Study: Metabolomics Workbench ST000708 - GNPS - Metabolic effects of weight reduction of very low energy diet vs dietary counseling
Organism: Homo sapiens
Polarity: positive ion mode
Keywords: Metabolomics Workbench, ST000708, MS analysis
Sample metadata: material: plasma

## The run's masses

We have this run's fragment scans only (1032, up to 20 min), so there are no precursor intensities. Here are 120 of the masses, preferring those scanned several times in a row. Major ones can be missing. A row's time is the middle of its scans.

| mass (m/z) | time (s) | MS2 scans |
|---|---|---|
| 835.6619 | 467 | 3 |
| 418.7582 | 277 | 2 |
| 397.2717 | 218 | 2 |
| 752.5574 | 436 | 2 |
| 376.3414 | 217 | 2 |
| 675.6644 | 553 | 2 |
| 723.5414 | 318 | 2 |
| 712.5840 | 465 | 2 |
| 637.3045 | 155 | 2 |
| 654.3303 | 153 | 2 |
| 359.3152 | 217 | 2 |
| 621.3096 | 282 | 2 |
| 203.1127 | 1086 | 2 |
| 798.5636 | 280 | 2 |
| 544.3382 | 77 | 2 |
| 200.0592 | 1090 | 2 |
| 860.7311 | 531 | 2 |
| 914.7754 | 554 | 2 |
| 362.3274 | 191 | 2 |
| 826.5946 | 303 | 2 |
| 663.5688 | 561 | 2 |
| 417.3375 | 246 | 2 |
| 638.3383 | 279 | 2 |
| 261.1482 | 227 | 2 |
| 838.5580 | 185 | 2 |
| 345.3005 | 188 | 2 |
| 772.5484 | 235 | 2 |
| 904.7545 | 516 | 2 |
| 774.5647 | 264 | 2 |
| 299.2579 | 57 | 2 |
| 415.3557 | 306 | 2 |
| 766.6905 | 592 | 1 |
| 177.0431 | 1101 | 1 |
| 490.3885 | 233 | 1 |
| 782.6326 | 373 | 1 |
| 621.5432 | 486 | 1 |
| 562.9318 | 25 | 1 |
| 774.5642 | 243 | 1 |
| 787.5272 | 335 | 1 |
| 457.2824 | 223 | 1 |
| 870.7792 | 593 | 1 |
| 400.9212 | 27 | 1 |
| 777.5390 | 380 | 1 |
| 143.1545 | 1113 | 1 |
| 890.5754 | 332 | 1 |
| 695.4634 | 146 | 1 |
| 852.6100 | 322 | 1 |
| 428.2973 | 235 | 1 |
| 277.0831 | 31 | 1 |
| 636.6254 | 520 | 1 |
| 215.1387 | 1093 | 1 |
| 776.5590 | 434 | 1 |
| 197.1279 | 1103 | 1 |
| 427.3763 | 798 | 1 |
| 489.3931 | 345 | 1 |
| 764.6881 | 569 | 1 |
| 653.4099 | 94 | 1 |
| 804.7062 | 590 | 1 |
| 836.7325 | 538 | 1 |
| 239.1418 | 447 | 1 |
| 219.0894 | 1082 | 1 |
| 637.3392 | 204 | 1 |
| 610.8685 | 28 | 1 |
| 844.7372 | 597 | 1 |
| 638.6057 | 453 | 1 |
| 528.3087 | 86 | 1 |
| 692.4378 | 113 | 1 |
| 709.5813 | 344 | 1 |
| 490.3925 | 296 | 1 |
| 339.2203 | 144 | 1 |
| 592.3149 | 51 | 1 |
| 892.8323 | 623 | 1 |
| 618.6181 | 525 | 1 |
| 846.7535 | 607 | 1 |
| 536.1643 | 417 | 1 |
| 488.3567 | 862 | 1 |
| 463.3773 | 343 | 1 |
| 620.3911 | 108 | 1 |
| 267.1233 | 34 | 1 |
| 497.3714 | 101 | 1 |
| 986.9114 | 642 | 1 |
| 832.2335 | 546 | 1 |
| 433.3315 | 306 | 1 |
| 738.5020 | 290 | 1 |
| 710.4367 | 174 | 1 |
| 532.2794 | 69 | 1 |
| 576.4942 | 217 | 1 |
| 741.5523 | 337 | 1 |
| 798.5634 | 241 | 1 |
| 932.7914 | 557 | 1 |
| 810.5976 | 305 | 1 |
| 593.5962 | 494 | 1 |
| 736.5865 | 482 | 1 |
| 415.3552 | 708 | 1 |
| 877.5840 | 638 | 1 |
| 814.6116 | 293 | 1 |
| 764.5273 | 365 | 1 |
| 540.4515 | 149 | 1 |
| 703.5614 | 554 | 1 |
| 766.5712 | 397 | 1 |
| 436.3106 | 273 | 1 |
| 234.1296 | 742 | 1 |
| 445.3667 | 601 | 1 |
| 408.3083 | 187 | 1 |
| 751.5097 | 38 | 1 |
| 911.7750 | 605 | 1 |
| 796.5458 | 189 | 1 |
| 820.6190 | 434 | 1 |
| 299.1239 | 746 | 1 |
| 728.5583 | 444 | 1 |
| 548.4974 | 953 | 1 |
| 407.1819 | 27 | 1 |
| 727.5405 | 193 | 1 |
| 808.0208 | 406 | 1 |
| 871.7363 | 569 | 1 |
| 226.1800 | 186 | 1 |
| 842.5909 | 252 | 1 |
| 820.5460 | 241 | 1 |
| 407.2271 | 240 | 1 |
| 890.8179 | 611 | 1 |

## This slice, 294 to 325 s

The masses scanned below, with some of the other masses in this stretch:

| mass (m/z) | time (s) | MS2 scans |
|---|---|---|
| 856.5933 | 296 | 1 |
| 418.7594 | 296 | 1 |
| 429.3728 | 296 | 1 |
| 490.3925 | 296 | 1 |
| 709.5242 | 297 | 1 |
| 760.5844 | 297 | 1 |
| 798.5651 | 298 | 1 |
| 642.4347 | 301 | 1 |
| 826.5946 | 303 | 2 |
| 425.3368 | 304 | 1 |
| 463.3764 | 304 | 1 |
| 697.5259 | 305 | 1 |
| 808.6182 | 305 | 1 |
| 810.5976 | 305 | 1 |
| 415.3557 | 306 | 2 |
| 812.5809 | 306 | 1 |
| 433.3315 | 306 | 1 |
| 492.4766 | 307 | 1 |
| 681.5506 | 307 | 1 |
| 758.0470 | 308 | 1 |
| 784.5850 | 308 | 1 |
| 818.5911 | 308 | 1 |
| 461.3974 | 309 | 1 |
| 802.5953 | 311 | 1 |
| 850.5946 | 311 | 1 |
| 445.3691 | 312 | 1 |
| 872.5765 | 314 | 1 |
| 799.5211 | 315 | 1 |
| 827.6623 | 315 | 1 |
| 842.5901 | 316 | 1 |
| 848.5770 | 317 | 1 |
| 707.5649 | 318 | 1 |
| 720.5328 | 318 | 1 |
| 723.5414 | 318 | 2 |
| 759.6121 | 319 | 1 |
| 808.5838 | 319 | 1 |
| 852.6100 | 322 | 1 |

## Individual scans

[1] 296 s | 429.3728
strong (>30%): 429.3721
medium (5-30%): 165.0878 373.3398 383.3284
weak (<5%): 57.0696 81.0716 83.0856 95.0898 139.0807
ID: Ion formula probably C29H49O2+. The call may need more than this one scan.

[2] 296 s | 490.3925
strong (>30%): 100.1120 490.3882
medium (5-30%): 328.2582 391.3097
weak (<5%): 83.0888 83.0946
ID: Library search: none. Ranked ion formulas (unconfirmed): C27H56NO4S+, score 0.09. Small ions: 100.1120 C6H14N+.

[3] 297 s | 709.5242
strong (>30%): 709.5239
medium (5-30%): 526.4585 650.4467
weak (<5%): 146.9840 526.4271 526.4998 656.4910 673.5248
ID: The ion is C38H75N2NaO6P+.

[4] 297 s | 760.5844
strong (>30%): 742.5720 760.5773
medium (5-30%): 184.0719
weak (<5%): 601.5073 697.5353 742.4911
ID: Lipid: PC 34:1 (C42H82NO8P, [M+H]+).
Peak formulas, by exact mass: 742.5720: C42H81NO7P+ loss of H2O | 760.5773: precursor

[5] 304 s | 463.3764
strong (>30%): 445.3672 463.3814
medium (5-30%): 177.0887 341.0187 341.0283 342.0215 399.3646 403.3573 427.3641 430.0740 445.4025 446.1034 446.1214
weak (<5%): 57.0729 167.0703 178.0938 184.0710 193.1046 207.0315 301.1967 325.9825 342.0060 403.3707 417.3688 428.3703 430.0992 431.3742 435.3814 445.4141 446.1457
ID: Ion formula probably C29H51O4+. The call may need more than this one scan.

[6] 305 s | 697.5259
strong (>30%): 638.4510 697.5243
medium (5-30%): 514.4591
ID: [M+Na]+ of SM 32:1;O2, C37H75N2O6P.
Peak formulas, by exact mass: 638.4510: C34H66NNaO6P+ loss of C3H9N | 697.5243: precursor

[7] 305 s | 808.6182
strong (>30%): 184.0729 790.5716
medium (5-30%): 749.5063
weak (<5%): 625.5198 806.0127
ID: Ion formula probably C47H87NO7P+.

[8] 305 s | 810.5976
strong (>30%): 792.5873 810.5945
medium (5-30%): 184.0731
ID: Ion C46H85NO8P+, likely [M+H]+ of C46H84NO8P; structure open. Likely class: Glycerophospholipids.
Peak formulas, by exact mass: 184.0731: C5H15NO4P+ | 792.5873: C46H83NO7P+ loss of H2O | 810.5945: precursor

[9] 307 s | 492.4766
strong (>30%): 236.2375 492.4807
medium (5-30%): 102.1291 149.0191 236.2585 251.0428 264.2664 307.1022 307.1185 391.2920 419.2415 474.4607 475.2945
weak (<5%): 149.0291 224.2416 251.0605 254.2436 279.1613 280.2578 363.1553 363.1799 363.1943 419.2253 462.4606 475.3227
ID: Level 3: Cer 32:1;O2 | C32H63NO3 | [M+H-H2O]+. Sum composition; the individual chains are not resolved.
Peak formulas, by exact mass: 236.2375: C16H30N+ | 492.4807: precursor

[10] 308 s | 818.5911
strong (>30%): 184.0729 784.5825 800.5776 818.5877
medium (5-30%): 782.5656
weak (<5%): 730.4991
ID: Tentatively the lipid PC 36:2;O2 (C44H84NO10P, [M+H]+).
Peak formulas, by exact mass: 184.0729: C5H15NO4P+ | 782.5656: C44H81NO8P+ loss of 2 H2O | 800.5776: C44H83NO9P+ loss of H2O | 818.5877: precursor

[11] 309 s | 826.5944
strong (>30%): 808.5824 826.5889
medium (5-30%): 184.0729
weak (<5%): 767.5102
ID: Tentatively the lipid PC 38:4;O (C46H84NO9P, [M+H]+). This scan alone may not settle the call.
Peak formulas, by exact mass: 184.0729: C5H15NO4P+ | 808.5824: C46H83NO8P+ loss of H2O | 826.5889: precursor

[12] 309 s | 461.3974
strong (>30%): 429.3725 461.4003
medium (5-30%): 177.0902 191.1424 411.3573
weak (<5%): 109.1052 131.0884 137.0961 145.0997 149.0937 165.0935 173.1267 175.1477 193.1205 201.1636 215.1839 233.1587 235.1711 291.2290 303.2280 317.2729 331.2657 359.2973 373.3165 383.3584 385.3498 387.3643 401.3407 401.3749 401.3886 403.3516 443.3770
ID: Ion formula probably C30H53O3+.
Peak formulas, by exact mass: 137.0961: C9H13O+ | 177.0902: C11H13O2+ | 191.1424: C13H19O+ | 201.1636: C15H21+ | 387.3643: C27H47O+ loss of C3H6O2 | 401.3749: C28H49O+ loss of C2H4O2 | 429.3725: C29H49O2+ loss of CH4O | 461.4003: precursor
Chance of each structure for C30H52O3 [M+H]+: COC1(OC)CCC2(C)C(C1)C(=O)CC1C2CCC2(C)C(C(C)CCC(C)C(C)C)CCC12: 5% | COC1Cc2c(C)c(O)c(C)c(C)c2OC1(C)CCCC(C)CCCC(C)CCCC(C)C: 3% | Schleicherastatin 1, CCC(CC(O)C(C)C1CCC2C3C(OC)C=C4CC(O)CCC4(C)C3CCC12C)C(C)C: 3% | something else: 89%

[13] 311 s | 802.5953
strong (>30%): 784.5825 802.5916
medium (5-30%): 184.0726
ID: Ion formula probably C44H85NO9P+. Another ion of the same compound would help confirm this.
Peak formulas, by exact mass: 184.0726: C5H15NO4P+ | 784.5825: C44H83NO8P+ loss of H2O | 802.5916: precursor

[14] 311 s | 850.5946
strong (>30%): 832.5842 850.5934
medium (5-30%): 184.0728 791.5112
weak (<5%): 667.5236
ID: Tentatively the lipid PC 40:6;O (C48H84NO9P, [M+H]+).
Peak formulas, by exact mass: 184.0728: C5H15NO4P+ | 832.5842: C48H83NO8P+ loss of H2O | 850.5934: precursor

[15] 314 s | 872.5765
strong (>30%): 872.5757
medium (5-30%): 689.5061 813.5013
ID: Elutes with scan 14, and together they fit one molecule, C48H84NO9P, as [M+H]+ there and [M+Na]+ here. Likely the lipid PC 40:6;O (C48H84NO9P, [M+Na]+).
Peak formulas, by exact mass: 813.5013: C45H75NaO9P+ loss of C3H9N | 872.5757: precursor

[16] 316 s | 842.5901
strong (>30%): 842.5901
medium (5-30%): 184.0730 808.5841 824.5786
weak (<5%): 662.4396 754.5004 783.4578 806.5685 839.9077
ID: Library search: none. No formula scored well. Neutral losses: H2O to 824.5786, 2 H2O to 806.5685.

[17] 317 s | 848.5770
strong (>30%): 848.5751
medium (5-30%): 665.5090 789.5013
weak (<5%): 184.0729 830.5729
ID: Likely the lipid PC 38:4;O (C46H84NO9P, [M+Na]+).
Peak formulas, by exact mass: 789.5013: C43H75NaO9P+ loss of C3H9N | 848.5751: precursor

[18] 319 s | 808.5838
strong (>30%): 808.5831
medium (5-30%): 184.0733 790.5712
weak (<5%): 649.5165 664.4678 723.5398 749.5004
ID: [M+H]+ of PC 38:5, C46H82NO8P (rule-based lipid annotation). Only the total of carbons and double bonds is known.
Peak formulas, by exact mass: 184.0733: C5H15NO4P+ | 790.5712: C46H81NO7P+ loss of H2O | 808.5831: precursor

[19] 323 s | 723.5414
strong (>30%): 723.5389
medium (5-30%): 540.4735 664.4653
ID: Ion C39H77N2NaO6P+, likely [M+Na]+ of C39H77N2O6P; structure open. Likely class: Sphingolipids.
Peak formulas, by exact mass: 540.4735: C34H63NNaO2+ | 664.4653: C36H68NNaO6P+ loss of C3H9N | 723.5389: precursor

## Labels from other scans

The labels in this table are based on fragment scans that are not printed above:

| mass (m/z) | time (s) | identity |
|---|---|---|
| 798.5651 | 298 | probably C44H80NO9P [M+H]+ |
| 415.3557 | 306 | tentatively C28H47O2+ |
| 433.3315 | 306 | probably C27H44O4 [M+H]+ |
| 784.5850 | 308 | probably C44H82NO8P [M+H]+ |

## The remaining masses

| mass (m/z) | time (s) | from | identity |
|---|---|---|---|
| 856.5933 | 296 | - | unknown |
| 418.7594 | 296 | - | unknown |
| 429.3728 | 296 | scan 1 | tentatively C29H49O2+ |
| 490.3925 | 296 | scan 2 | unknown |
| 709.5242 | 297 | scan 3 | probably C38H75N2NaO6P+ |
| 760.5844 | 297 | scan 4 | PC 34:1, C42H82NO8P [M+H]+ |
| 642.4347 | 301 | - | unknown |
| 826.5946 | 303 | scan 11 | tentatively PC 38:4;O, C46H84NO9P [M+H]+ |
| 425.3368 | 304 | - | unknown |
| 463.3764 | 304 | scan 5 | tentatively C29H51O4+ |
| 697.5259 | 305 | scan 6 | SM 32:1;O2, C37H75N2O6P [M+Na]+ |
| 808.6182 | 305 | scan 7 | tentatively C47H87NO7P+ |
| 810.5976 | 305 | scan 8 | probably C46H84NO8P [M+H]+ |
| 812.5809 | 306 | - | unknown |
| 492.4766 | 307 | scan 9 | Cer 32:1;O2, C32H63NO3 [M+H-H2O]+ |
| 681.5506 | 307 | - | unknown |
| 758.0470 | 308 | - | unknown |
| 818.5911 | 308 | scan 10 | tentatively PC 36:2;O2, C44H84NO10P [M+H]+ |
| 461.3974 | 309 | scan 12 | tentatively C30H53O3+ |
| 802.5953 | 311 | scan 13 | tentatively C44H85NO9P+ |
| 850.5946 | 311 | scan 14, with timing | probably [M+H]+ of the molecule that gives 872.5765 (likely PC 40:6;O) |
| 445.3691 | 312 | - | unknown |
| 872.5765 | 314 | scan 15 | likely PC 40:6;O, C48H84NO9P [M+Na]+ |
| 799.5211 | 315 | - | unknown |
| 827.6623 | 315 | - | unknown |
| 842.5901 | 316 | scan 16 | unknown |
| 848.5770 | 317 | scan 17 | likely PC 38:4;O, C46H84NO9P [M+Na]+ |
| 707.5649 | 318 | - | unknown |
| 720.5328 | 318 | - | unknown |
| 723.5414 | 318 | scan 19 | probably C39H77N2O6P [M+Na]+ |
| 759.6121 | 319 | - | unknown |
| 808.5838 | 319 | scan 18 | PC 38:5, C46H82NO8P [M+H]+ |
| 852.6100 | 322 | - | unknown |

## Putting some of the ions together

- At 314 s, 2 masses probably come from one molecule, likely PC 40:6;O (C48H84NO9P): 872.5765 [M+Na]+ and 850.5946 [M+H]+.